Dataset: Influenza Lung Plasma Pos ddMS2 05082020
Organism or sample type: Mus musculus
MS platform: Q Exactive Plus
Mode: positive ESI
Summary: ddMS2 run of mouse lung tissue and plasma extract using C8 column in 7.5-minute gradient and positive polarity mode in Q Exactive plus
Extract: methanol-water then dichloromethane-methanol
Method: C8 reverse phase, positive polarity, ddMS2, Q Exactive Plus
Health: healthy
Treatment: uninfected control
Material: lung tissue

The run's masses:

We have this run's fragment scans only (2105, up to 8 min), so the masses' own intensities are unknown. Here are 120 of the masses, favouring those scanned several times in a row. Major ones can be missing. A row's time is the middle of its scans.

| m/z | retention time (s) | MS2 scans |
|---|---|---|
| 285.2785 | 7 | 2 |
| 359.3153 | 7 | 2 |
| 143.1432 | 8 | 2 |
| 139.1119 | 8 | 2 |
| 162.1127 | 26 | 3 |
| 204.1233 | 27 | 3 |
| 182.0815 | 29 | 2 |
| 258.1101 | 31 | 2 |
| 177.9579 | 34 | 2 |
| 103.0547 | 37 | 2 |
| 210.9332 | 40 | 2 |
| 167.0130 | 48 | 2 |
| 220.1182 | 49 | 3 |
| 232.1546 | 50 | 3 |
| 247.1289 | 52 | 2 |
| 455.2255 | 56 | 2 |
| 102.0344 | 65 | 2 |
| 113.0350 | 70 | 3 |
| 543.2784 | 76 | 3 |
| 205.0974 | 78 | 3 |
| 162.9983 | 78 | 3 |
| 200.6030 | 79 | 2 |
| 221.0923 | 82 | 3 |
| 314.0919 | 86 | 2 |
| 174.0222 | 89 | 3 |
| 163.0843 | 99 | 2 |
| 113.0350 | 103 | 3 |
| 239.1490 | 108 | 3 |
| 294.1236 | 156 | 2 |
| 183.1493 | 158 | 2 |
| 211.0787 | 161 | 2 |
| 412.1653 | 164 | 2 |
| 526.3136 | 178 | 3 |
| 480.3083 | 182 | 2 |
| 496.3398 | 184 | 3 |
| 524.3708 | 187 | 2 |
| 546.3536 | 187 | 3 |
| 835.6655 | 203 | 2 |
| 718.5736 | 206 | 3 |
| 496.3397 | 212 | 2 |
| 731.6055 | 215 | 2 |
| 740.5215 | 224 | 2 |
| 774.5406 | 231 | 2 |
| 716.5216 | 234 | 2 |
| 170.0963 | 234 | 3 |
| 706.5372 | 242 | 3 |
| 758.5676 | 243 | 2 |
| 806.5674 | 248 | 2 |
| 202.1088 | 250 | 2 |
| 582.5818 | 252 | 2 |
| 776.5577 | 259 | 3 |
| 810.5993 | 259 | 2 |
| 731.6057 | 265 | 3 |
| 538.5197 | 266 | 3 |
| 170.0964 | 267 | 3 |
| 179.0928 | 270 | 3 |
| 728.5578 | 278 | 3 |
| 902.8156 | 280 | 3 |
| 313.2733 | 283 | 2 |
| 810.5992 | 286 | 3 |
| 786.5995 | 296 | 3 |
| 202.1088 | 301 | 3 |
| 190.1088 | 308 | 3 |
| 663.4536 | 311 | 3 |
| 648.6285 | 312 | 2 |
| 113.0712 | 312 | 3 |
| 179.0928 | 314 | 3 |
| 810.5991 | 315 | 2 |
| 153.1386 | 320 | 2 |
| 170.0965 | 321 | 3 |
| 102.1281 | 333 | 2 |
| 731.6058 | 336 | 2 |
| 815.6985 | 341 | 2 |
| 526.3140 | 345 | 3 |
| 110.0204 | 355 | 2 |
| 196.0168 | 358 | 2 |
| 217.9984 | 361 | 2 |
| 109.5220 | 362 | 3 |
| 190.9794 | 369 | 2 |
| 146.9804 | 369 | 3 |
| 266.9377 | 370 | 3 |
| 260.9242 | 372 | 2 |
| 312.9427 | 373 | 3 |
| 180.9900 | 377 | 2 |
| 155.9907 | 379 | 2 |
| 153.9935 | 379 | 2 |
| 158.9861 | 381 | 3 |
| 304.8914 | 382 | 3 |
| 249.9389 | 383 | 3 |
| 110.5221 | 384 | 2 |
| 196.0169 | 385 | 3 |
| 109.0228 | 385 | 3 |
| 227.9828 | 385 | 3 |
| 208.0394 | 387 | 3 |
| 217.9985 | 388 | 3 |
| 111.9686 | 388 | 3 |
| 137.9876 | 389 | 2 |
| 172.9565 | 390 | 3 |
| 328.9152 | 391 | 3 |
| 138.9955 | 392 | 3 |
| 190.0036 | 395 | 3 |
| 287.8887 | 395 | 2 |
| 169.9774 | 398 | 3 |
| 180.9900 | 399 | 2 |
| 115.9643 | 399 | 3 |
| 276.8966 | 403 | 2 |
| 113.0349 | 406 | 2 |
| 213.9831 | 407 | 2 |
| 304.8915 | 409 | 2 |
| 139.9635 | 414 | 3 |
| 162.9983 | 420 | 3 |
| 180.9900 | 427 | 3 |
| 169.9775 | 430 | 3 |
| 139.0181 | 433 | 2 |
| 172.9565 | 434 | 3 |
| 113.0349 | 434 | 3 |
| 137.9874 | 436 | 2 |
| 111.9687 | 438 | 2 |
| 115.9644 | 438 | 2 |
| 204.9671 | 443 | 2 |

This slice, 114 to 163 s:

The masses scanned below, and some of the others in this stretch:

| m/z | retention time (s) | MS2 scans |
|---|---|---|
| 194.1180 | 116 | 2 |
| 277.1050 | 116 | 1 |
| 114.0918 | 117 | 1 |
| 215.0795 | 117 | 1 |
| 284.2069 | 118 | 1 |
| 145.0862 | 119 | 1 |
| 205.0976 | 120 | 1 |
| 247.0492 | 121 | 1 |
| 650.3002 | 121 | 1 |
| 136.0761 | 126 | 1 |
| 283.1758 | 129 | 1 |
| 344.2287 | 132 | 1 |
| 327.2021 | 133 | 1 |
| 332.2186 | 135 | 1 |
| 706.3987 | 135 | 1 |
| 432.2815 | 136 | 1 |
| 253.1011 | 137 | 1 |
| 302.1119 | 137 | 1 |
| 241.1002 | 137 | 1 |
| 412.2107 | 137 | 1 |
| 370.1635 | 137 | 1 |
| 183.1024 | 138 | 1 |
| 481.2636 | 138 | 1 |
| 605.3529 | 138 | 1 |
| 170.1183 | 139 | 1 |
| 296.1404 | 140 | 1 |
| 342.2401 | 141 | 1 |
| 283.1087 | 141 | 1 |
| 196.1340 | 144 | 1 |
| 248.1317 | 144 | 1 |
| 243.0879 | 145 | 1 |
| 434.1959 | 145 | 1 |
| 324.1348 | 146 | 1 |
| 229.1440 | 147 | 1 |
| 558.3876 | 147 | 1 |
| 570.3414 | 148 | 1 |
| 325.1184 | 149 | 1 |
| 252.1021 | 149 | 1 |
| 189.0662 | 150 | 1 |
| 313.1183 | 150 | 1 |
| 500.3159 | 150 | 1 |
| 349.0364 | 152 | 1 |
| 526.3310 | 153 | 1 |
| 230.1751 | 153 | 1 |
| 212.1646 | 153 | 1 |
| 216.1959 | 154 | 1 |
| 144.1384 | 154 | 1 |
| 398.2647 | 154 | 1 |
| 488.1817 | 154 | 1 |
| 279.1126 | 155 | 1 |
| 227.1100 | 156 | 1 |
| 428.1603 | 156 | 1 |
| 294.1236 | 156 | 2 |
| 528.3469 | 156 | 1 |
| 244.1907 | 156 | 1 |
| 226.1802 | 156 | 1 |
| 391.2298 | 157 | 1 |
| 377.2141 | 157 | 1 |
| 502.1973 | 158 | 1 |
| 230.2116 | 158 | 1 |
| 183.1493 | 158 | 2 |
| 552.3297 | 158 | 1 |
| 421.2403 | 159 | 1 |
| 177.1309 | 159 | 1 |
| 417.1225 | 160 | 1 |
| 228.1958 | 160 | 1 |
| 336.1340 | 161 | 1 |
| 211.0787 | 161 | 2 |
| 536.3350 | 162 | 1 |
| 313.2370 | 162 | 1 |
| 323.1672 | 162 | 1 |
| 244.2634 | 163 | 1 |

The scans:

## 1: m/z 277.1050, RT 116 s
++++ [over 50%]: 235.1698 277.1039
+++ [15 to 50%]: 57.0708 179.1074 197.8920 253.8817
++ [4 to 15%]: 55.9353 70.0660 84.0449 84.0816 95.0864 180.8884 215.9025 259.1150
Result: Fragments with one fitting formula: 95.0864 C7H11+, 84.0816 C5H10N+, 84.0449 C4H6NO+, 70.0660 C4H8N+, 57.0708 C4H9+. Commonly read as 84.0816 (lysine or pipecolate immonium), though other structures fit. No confident formula. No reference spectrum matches.

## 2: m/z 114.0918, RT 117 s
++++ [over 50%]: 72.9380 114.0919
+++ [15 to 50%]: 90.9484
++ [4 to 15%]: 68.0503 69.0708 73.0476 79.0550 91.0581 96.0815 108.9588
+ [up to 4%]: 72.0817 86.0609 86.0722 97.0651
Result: Likely formula C6H11NO ([M+H]+, ion C6H12NO+).

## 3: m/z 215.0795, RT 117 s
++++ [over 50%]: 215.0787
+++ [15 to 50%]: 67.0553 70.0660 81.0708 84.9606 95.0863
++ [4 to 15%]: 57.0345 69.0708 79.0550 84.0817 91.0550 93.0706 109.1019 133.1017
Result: Fragments with one fitting formula: 95.0863 C7H11+, 93.0706 C7H9+, 91.0550 C7H7+, 84.0817 C5H10N+, 81.0708 C6H9+, 79.0550 C6H7+, 70.0660 C4H8N+, 69.0708 C5H9+, 67.0553 C5H7+, 57.0345 C3H5O+. Commonly read as 91.0550 (benzyl or tropylium), 84.0817 (lysine or pipecolate immonium), 70.0660 (proline immonium), though other structures fit. No confident formula. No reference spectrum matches.

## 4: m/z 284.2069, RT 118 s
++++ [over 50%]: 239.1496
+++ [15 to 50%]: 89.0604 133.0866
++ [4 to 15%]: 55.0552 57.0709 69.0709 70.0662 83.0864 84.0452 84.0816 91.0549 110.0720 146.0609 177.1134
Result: Best ion formula, uncertain: C12H30NO6+. The call may need more than this one scan.
Peaks:
- 55.0552 C4H7+
- 57.0709 C4H9+
- 69.0709 C5H9+
- 83.0864 C6H11+
- 89.0604 C4H9O2+
- 91.0549 C7H7+
- 133.0866 C6H13O3+
- 239.1496 C10H23O6+
Chance of each structure for C12H26O6 [M+NH4]+:
- 0.38 3,6,9,12,15-Pentaoxaheptadecan-1-ol, CCOCCOCCOCCOCCOCCO
- 0.62 none of these

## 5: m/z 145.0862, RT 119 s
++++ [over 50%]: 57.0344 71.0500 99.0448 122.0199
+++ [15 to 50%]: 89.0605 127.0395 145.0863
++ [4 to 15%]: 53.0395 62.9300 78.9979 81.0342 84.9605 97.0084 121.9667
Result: The ion is C7H13O3+.
Peaks:
- 53.0395 C4H5+
- 57.0344 C3H5O+
- 71.0500 C4H7O+
- 81.0342 C5H5O+
- 89.0605 C4H9O2+
- 99.0448 C5H7O2+
- 145.0863 precursor
Chance of each structure:
- 0.21 1-butyrylglycerol, CCCC(=O)OCC(O)CO as [M+H-H2O]+
- 0.03 3-oxopropyl butanoate, CCCC(=O)OCCC=O as [M+H]+
- 0.76 none of these

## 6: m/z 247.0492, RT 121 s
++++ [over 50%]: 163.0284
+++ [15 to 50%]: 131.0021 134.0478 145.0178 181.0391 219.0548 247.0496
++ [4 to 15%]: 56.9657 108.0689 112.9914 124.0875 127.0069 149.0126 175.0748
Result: Reads as calcium adduct ion (CaC8H15O6+).

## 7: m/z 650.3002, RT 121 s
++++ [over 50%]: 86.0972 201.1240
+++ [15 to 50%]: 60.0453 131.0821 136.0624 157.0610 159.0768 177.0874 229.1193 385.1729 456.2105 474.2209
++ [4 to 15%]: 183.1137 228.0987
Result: Fragments with one fitting formula: 159.0768 C6H11N2O3+, 157.0610 C6H9N2O3+, 131.0821 C5H11N2O2+, 86.0972 C5H12N+, 60.0453 C2H6NO+. Commonly read as 86.0972 (leucine or isoleucine immonium), though other structures fit. No confident formula. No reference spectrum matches.

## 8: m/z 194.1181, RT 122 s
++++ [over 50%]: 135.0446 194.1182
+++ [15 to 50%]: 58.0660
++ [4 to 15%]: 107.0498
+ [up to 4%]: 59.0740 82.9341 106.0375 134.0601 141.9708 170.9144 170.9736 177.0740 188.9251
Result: Likely formula C11H16NO2 ([M]+, ion C11H16NO2+).
Peaks:
- 58.0660 C3H8N+
- 107.0498 C7H7O+
- 135.0446 C8H7O2+
- 194.1182 precursor
Chance of each structure for C11H16NO2 [M]+:
- 0.57 (4-carboxyphenyl)methyl-trimethylazanium, C[N+](C)(C)Cc1ccc(C(=O)O)cc1
- 0.06 (3-carboxyphenyl)methyl-trimethylazanium, C[N+](C)(C)Cc1cccc(C(=O)O)c1
- 0.37 none of these

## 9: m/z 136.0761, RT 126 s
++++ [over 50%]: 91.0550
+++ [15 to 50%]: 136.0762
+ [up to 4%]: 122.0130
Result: Best ion formula, uncertain: C8H10NO+.
Peaks:
- 91.0550 C7H7+
- 136.0762 precursor

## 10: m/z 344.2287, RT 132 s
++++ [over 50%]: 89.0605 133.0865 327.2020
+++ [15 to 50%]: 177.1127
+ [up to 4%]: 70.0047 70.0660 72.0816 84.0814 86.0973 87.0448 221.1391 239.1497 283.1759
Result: heptaethylene glycol, OCCOCCOCCOCCOCCOCCOCCO; C14H30O8, [M+NH4]+. No standard was run.
Peaks:
- 89.0605 C4H9O2+ from *CCOCCO
- 133.0865 C6H13O3+ from *CCOCCOCCO
- 177.1127 C8H17O4+ from *CCOCCOCCOCCO
- 327.2020 C14H31O8+
Chance of each structure for C14H30O8 [M+NH4]+:
- 0.96 heptaethylene glycol, OCCOCCOCCOCCOCCOCCOCCO
- 0.04 none of these

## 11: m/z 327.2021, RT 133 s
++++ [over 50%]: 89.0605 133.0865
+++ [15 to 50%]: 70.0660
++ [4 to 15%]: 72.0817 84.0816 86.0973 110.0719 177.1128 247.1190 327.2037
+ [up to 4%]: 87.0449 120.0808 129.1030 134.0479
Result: Comes out with scan 10, and together they fit one molecule, C14H30O8, as [M+NH4]+ there and [M+H]+ here. Going by this scan only: Fragments with one fitting formula: 110.0719 C5H8N3+, 89.0605 C4H9O2+, 86.0973 C5H12N+, 84.0816 C5H10N+, 72.0817 C4H10N+, 70.0660 C4H8N+. Commonly read as 89.0605 (polyethylene glycol unit), 70.0660 (proline immonium), though other structures fit. Candidate ion formulas, none certain: C15H27N4O4+ 0.25. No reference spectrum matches.

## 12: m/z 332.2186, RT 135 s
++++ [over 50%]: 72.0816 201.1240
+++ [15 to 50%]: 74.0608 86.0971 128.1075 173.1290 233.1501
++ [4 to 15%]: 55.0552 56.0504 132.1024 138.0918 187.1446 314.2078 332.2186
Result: Likely formula C15H29N3O5 ([M+H]+, ion C15H30N3O5+).
Peaks:
- 55.0552 C4H7+
- 56.0504 C3H6N+
- 72.0816 C4H10N+
- 74.0608 C3H8NO+
- 86.0971 C5H12N+
- 128.1075 C7H14NO+
- 132.1024 C6H14NO2+
- 138.0918 C8H12NO+
- 173.1290 C8H17N2O2+
- 187.1446 C9H19N2O2+
- 201.1240 C9H17N2O3+
- 233.1501 C10H21N2O4+
- 332.2186 precursor
Chance of each structure for C15H29N3O5 [M+H]+:
- 0.07 Leu-Thr-Val, CC(C)CC(N)C(=O)NC(C(=O)NC(C(=O)O)C(C)C)C(C)O
- 0.07 Val-Thr-Leu, CC(C)CC(NC(=O)C(NC(=O)C(N)C(C)C)C(C)O)C(=O)O
- 0.86 none of these

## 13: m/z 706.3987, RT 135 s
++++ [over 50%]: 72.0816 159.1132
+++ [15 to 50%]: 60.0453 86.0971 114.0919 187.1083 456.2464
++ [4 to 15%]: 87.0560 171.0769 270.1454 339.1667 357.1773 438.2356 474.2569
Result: Likely formula C30H55N7O12 ([M+H]+, ion C30H56N7O12+).
Peaks:
- 60.0453 C2H6NO+
- 72.0816 C4H10N+
- 86.0971 C5H12N+
- 87.0560 C3H7N2O+
- 114.0919 C6H12NO+
- 159.1132 C7H15N2O2+
- 171.0769 C7H11N2O3+
- 187.1083 C8H15N2O3+
- 339.1667 C14H27O9+
- 357.1773 C14H29O10+
Chance of each structure for C30H55N7O12 [M+H]+:
- 0.17 CC(C)CC(NC(=O)C(NC(=O)C(CO)NC(=O)C(NC(=O)C(NC(=O)C(N)CO)C(C)C)C(C)O)C(C)C)C(=O)NC(C(=O)O)C(C)O (in silico)
- 0.83 none of these

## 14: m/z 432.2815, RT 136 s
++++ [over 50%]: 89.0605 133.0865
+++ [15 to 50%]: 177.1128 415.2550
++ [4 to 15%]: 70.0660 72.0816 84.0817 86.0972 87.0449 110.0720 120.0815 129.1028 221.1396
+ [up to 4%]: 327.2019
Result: [M+NH4]+ of C18H38O10, probably Nonaethylene glycol, OCCOCCOCCOCCOCCOCCOCCOCCOCCO.
Peaks:
- 87.0449 C4H7O2+
- 89.0605 C4H9O2+ from *CCOCCO
- 133.0865 C6H13O3+ from *CCOCCOCCO
- 177.1128 C8H17O4+ from *CCOCCOCCOCCO
- 221.1396 C10H21O5+ from *CCOCCOCCOCCOCCO
- 415.2550 C18H39O10+
Chance of each structure for C18H38O10 [M+NH4]+:
- 0.86 Nonaethylene glycol, OCCOCCOCCOCCOCCOCCOCCOCCOCCO
- 0.14 none of these

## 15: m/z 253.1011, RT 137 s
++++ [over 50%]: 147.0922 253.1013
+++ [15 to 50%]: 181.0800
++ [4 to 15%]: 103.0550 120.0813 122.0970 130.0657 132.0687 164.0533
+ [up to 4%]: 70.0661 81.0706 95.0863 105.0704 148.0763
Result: Likely formula C12H16N2O2S ([M+H]+, ion C12H17N2O2S+).
Peaks:
- 70.0661 C4H8N+
- 81.0706 C6H9+
- 95.0863 C7H11+
- 103.0550 C8H7+
- 105.0704 C8H9+
- 120.0813 C8H10N+
- 122.0970 C8H12N+
- 130.0657 C9H8N+
- 132.0687 C8H8N2+•
- 147.0922 C9H11N2+
- 148.0763 C9H10NO+
- 164.0533 C9H10NS+
- 181.0800 C9H13N2S+
- 253.1013 precursor
Chance of each structure for C12H16N2O2S [M+H]+:
- 0.17 Cc1cccc(C)c1N=C(N)SCCC(=O)O (in silico)
- 0.83 none of these

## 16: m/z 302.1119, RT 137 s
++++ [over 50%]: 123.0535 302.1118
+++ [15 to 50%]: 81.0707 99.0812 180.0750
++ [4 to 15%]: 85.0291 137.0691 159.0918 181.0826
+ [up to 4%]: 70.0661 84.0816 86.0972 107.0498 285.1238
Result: Fragments with one fitting formula: 99.0812 C6H11O+, 81.0707 C6H9+. No confident formula. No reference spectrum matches.

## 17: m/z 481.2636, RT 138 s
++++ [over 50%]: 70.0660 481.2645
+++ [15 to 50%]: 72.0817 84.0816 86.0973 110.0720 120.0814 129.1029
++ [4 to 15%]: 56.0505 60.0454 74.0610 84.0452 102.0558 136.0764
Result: Fragments with one fitting formula: 136.0764 C8H10NO+, 129.1029 C6H13N2O+, 120.0814 C8H10N+, 110.0720 C5H8N3+, 102.0558 C4H8NO2+, 86.0973 C5H12N+, 84.0816 C5H10N+, 84.0452 C4H6NO+, 74.0610 C3H8NO+, 72.0817 C4H10N+, 70.0660 C4H8N+, 60.0454 C2H6NO+, 56.0505 C3H6N+. Commonly read as 120.0814 (phenylalanine immonium), 110.0720 (histidine immonium), 86.0973 (leucine or isoleucine immonium), though other structures fit. No confident formula. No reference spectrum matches.

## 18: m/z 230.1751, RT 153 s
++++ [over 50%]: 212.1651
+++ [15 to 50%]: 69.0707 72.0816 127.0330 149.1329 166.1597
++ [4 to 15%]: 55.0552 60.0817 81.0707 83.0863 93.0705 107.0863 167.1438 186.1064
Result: Likely formula C12H23NO3 ([M+H]+, ion C12H24NO3+).
Peaks:
- 55.0552 C4H7+
- 60.0817 C3H10N+
- 69.0707 C5H9+
- 72.0816 C4H10N+
- 81.0707 C6H9+
- 83.0863 C6H11+
- 93.0705 C7H9+
- 107.0863 C8H11+
- 149.1329 C11H17+
- 166.1597 C11H20N+
- 167.1438 C11H19O+
- 212.1651 C12H22NO2+
Chance of each structure for C12H23NO3 [M+H]+:
- 0.21 12-amino-12-oxododecanoic acid, NC(=O)CCCCCCCCCCC(=O)O (in silico)
- 0.79 none of these

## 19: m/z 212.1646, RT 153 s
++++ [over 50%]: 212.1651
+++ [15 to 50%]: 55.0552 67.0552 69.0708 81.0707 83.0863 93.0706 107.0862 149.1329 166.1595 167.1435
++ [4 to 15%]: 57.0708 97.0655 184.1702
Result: Comes out with scan 18, and the two masses fit one molecule, C12H23NO3, as [M+H]+ there and [M+H-H2O]+ here. The ion is then C12H22NO2+.
Peaks:
- 55.0552 C4H7+
- 57.0708 C4H9+
- 67.0552 C5H7+
- 69.0708 C5H9+
- 81.0707 C6H9+
- 83.0863 C6H11+
- 93.0706 C7H9+
- 97.0655 C6H9O+
- 107.0862 C8H11+
- 149.1329 C11H17+
- 166.1595 C11H20N+
- 167.1435 C11H19O+
- 212.1651 precursor

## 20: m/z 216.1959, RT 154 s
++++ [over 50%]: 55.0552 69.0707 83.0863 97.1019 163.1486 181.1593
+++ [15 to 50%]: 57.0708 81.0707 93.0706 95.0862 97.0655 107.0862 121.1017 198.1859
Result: The ion is C12H26NO2+.
Peaks:
- 55.0552 C4H7+
- 57.0708 C4H9+
- 69.0707 C5H9+
- 81.0707 C6H9+
- 83.0863 C6H11+
- 93.0706 C7H9+
- 95.0862 C7H11+
- 97.0655 C6H9O+
- 97.1019 C7H13+
- 107.0862 C8H11+
- 121.1017 C9H13+
- 163.1486 C12H19+
- 181.1593 C12H21O+
- 198.1859 C12H24NO+

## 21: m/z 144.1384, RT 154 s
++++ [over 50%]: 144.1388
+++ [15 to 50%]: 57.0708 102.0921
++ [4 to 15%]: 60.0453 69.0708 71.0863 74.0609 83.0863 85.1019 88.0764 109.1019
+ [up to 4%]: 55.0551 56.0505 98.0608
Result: The ion is C8H18NO+.
Peaks:
- 55.0551 C4H7+
- 56.0505 C3H6N+
- 57.0708 C4H9+
- 60.0453 C2H6NO+
- 69.0708 C5H9+
- 71.0863 C5H11+
- 74.0609 C3H8NO+
- 83.0863 C6H11+
- 85.1019 C6H13+
- 88.0764 C4H10NO+
- 102.0921 C5H12NO+
- 109.1019 C8H13+
- 144.1388 precursor

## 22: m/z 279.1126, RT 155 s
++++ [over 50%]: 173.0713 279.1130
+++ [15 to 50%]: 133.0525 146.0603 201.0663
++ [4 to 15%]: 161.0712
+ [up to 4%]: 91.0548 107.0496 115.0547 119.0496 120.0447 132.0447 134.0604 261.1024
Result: Likely formula C17H14N2O2 ([M+H]+, ion C17H15N2O2+).
Peaks:
- 133.0525 C8H7NO+•
- 146.0603 C9H8NO+
- 161.0712 C9H9N2O+
- 173.0713 C10H9N2O+
- 201.0663 C11H9N2O2+
- 279.1130 precursor
Chance of each structure for C17H14N2O2 [M+H]+:
- 0.15 3-benzyl-5-(4-hydroxyphenyl)-1H-pyrazin-2-one, O=c1[nH]cc(-c2ccc(O)cc2)nc1Cc1ccccc1
- 0.85 none of these

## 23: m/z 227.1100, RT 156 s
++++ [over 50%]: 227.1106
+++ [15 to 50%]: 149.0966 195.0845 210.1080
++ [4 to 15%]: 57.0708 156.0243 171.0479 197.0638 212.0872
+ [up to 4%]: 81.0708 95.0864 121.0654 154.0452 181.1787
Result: Likely formula C12H18O2S ([M+H]+, ion C12H19O2S+). Class: Benzene and substituted derivatives.
Peaks:
- 57.0708 C4H9+
- 81.0708 C6H9+
- 95.0864 C7H11+
- 121.0654 C8H9O+
- 149.0966 C10H13O+
- 154.0452 C8H10OS+•
- 156.0243 C7H8O2S+•
- 171.0479 C8H11O2S+
- 195.0845 C11H15OS+
- 197.0638 C10H13O2S+
- 210.1080 C12H18OS+•
- 212.0872 C11H16O2S+•
- 227.1106 precursor

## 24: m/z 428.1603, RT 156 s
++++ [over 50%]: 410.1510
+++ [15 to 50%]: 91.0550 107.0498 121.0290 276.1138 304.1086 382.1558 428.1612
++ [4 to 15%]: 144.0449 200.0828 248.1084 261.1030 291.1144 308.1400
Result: Likely formula C25H21N3O4 ([M+H]+, ion C25H22N3O4+).
Peaks:
- 91.0550 C7H7+
- 107.0498 C7H7O+
- 121.0290 C7H5O2+
- 144.0449 C9H6NO+
- 200.0828 C11H10N3O+
- 248.1084 C17H14NO+
- 261.1030 C17H13N2O+
- 276.1138 C17H14N3O+
- 291.1144 C18H15N2O2+
- 304.1086 C18H14N3O2+
- 308.1400 C18H18N3O2+
- 382.1558 C24H20N3O2+
- 410.1510 C25H20N3O3+
- 428.1612 precursor
Chance of each structure for C25H21N3O4 [M+H]+:
- 0.12 O=C(Nc1ncc(-c2ccc(O)cc2)nc1Cc1ccccc1)C(O)c1ccc(O)cc1 (in silico)
- 0.88 none of these

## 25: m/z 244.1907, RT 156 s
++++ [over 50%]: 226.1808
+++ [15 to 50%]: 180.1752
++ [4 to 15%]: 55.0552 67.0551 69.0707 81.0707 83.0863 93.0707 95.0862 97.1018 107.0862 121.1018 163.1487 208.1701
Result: Likely formula C13H25NO3 ([M+H]+, ion C13H26NO3+). Class: Fatty Acyls.
Peaks:
- 55.0552 C4H7+
- 67.0551 C5H7+
- 69.0707 C5H9+
- 81.0707 C6H9+
- 83.0863 C6H11+
- 93.0707 C7H9+
- 95.0862 C7H11+
- 97.1018 C7H13+
- 107.0862 C8H11+
- 121.1018 C9H13+
- 163.1487 C12H19+
- 180.1752 C12H22N+
- 208.1701 C13H22NO+
- 226.1808 C13H24NO2+
Chance of each structure for C13H25NO3 [M+H]+:
- 0.21 13-amino-13-oxotridecanoic acid, NC(=O)CCCCCCCCCCCC(=O)O (in silico)
- 0.79 none of these

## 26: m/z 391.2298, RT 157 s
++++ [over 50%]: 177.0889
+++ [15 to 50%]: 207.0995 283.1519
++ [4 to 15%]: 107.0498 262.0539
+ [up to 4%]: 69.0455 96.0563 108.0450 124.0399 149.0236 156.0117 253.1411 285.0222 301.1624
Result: C15H30N6O6, seen as [M+H]+. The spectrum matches Hexa(methoxymethyl)melamine, COCN(COC)c1nc(N(COC)COC)nc(N(COC)COC)n1 (MSI level 2).
Peaks:
- 253.1411 C9H21N2O6+
- 301.1624 C11H21N6O4+

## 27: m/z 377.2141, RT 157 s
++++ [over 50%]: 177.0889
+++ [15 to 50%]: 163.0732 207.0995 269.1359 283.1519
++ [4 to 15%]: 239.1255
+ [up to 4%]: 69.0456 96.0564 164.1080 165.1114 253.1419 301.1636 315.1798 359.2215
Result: C14H28N6O6, [M+H]+, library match (level 2). SMILES COCN(CO)c1nc(N(COC)COC)nc(N(COC)COC)n1.
Peaks:
- 239.1255 C8H19N2O6+
- 253.1419 C9H21N2O6+
- 283.1519 C11H19N6O3+
- 301.1636 C11H21N6O4+

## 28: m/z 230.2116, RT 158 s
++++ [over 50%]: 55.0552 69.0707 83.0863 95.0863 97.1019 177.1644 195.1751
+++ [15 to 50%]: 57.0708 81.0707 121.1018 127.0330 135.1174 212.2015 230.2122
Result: Likely formula C13H27NO2 ([M+H]+, ion C13H28NO2+). Class: Fatty Acyls.
Peaks:
- 55.0552 C4H7+
- 57.0708 C4H9+
- 69.0707 C5H9+
- 81.0707 C6H9+
- 83.0863 C6H11+
- 95.0863 C7H11+
- 97.1019 C7H13+
- 121.1018 C9H13+
- 135.1174 C10H15+
- 177.1644 C13H21+
- 195.1751 C13H23O+
- 212.2015 C13H26NO+
- 230.2122 precursor
Chance of each structure for C13H27NO2 [M+H]+:
- 0.07 NC(=O)CCCCCCCCCCCCO (in silico)
- 0.05 13-amino-tridecanoic acid, NCCCCCCCCCCCCC(=O)O
- 0.05 12-aminotridecanoic acid, CC(N)CCCCCCCCCCC(=O)O
- 0.83 none of these

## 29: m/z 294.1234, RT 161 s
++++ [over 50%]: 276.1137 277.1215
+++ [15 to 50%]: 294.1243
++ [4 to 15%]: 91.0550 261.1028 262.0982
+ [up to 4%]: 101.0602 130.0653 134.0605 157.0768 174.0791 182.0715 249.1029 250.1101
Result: Likely formula C17H15N3O2 ([M+H]+, ion C17H16N3O2+).
Peaks:
- 91.0550 C7H7+
- 262.0982 C16H12N3O+
- 276.1137 C17H14N3O+
- 277.1215 C17H15N3O+•
- 294.1243 precursor
Chance of each structure for C17H15N3O2 [M+H]+:
- 0.27 4-(6-benzyl-4-hydroxy-5-iminopyrazin-2-yl)phenol, N=c1c(Cc2ccccc2)nc(-c2ccc(O)cc2)cn1O
- 0.73 none of these

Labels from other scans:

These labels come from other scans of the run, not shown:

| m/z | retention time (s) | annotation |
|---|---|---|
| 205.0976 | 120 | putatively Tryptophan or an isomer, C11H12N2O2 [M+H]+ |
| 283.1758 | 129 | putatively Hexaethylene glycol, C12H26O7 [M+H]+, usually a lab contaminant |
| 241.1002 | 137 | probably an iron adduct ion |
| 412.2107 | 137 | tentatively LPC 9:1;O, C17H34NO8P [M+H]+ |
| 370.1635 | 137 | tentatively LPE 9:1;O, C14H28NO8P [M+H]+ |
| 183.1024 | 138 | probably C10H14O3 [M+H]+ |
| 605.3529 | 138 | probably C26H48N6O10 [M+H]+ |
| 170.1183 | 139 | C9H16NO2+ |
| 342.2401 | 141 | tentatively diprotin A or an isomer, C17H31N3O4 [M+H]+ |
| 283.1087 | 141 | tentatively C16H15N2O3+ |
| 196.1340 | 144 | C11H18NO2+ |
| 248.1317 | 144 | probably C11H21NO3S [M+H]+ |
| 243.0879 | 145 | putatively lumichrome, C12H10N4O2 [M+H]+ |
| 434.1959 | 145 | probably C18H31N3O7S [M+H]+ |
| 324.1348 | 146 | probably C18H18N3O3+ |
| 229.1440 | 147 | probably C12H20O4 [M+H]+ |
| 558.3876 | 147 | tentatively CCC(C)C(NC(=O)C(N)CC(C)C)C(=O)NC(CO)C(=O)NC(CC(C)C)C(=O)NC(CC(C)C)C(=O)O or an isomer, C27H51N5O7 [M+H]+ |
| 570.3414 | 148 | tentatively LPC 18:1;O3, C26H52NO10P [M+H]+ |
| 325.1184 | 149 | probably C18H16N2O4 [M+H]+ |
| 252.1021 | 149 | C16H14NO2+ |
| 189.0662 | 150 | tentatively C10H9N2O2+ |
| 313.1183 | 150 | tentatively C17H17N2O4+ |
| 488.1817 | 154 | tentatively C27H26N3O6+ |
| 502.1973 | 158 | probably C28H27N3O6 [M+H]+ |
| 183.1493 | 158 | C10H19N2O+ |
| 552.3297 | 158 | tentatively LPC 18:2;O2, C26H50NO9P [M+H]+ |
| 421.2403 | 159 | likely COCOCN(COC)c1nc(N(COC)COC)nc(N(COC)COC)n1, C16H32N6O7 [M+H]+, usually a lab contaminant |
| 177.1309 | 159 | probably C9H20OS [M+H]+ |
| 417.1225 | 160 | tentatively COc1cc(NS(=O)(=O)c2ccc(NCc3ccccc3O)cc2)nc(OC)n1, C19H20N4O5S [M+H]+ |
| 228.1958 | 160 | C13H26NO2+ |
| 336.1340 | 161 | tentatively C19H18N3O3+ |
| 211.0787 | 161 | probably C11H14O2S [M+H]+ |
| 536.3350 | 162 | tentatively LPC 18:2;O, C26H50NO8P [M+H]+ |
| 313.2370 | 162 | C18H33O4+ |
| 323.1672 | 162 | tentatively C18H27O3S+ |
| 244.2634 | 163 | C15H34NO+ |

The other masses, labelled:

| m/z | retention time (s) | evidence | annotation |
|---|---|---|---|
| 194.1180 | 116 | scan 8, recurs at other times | probably C11H16NO2 [M]+ (perhaps background, or a peak's tail) |
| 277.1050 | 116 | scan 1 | unknown |
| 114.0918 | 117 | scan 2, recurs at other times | probably C6H11NO [M+H]+ (perhaps background, or a peak's tail) |
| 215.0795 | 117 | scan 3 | unknown |
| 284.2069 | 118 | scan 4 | tentatively C12H30NO6+ |
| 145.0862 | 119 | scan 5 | C7H13O3+ |
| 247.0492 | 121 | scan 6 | probably a calcium adduct ion |
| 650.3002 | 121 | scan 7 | unknown |
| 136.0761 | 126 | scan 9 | tentatively C8H10NO+ |
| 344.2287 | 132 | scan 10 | heptaethylene glycol, C14H30O8 [M+NH4]+, usually a lab contaminant |
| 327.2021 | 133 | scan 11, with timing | probably [M+H]+ of the molecule that gives 344.2287 (heptaethylene glycol), usually a lab contaminant |
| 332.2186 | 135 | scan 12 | probably C15H29N3O5 [M+H]+ |
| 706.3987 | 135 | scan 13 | probably C30H55N7O12 [M+H]+ |
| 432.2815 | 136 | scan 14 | likely Nonaethylene glycol, C18H38O10 [M+NH4]+, usually a lab contaminant |
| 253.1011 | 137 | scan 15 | probably C12H16N2O2S [M+H]+ |
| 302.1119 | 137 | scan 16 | unknown |
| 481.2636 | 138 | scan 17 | unknown |
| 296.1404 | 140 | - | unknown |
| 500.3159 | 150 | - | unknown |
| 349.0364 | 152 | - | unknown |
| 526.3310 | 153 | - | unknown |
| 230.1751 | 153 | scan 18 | probably C12H23NO3 [M+H]+ |
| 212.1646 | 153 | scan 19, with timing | probably [M+H-H2O]+ of the molecule that gives 230.1751 (C12H23NO3) |
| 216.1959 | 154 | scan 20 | C12H26NO2+ |
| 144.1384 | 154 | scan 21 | C8H18NO+ |
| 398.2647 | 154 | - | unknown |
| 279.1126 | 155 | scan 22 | probably C17H14N2O2 [M+H]+ |
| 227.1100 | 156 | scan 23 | probably C12H18O2S [M+H]+ |
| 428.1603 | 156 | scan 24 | probably C25H21N3O4 [M+H]+ |
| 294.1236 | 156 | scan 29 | probably C17H15N3O2 [M+H]+ |
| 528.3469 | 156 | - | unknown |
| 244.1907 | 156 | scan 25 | probably C13H25NO3 [M+H]+ |
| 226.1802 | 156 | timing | probably [M+H-H2O]+ of the molecule that gives 244.1907 (C13H25NO3) |
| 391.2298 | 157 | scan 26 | putatively Hexa(methoxymethyl)melamine, C15H30N6O6 [M+H]+, usually a lab contaminant |
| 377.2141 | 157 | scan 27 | putatively COCN(CO)c1nc(N(COC)COC)nc(N(COC)COC)n1, C14H28N6O6 [M+H]+, usually a lab contaminant |
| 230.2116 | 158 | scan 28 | probably C13H27NO2 [M+H]+ |

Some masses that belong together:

- At 132 s, 2 masses probably come from one molecule, heptaethylene glycol (C14H30O8), usually a lab contaminant: 344.2287 [M+NH4]+ and 327.2021 [M+H]+.
- At 153 s, 2 masses probably come from one molecule, C12H23NO3: 230.1751 [M+H]+ and 212.1646 [M+H-H2O]+.
- At 156 s, 2 masses probably come from one molecule, C13H25NO3: 244.1907 [M+H]+ and 226.1802 [M+H-H2O]+.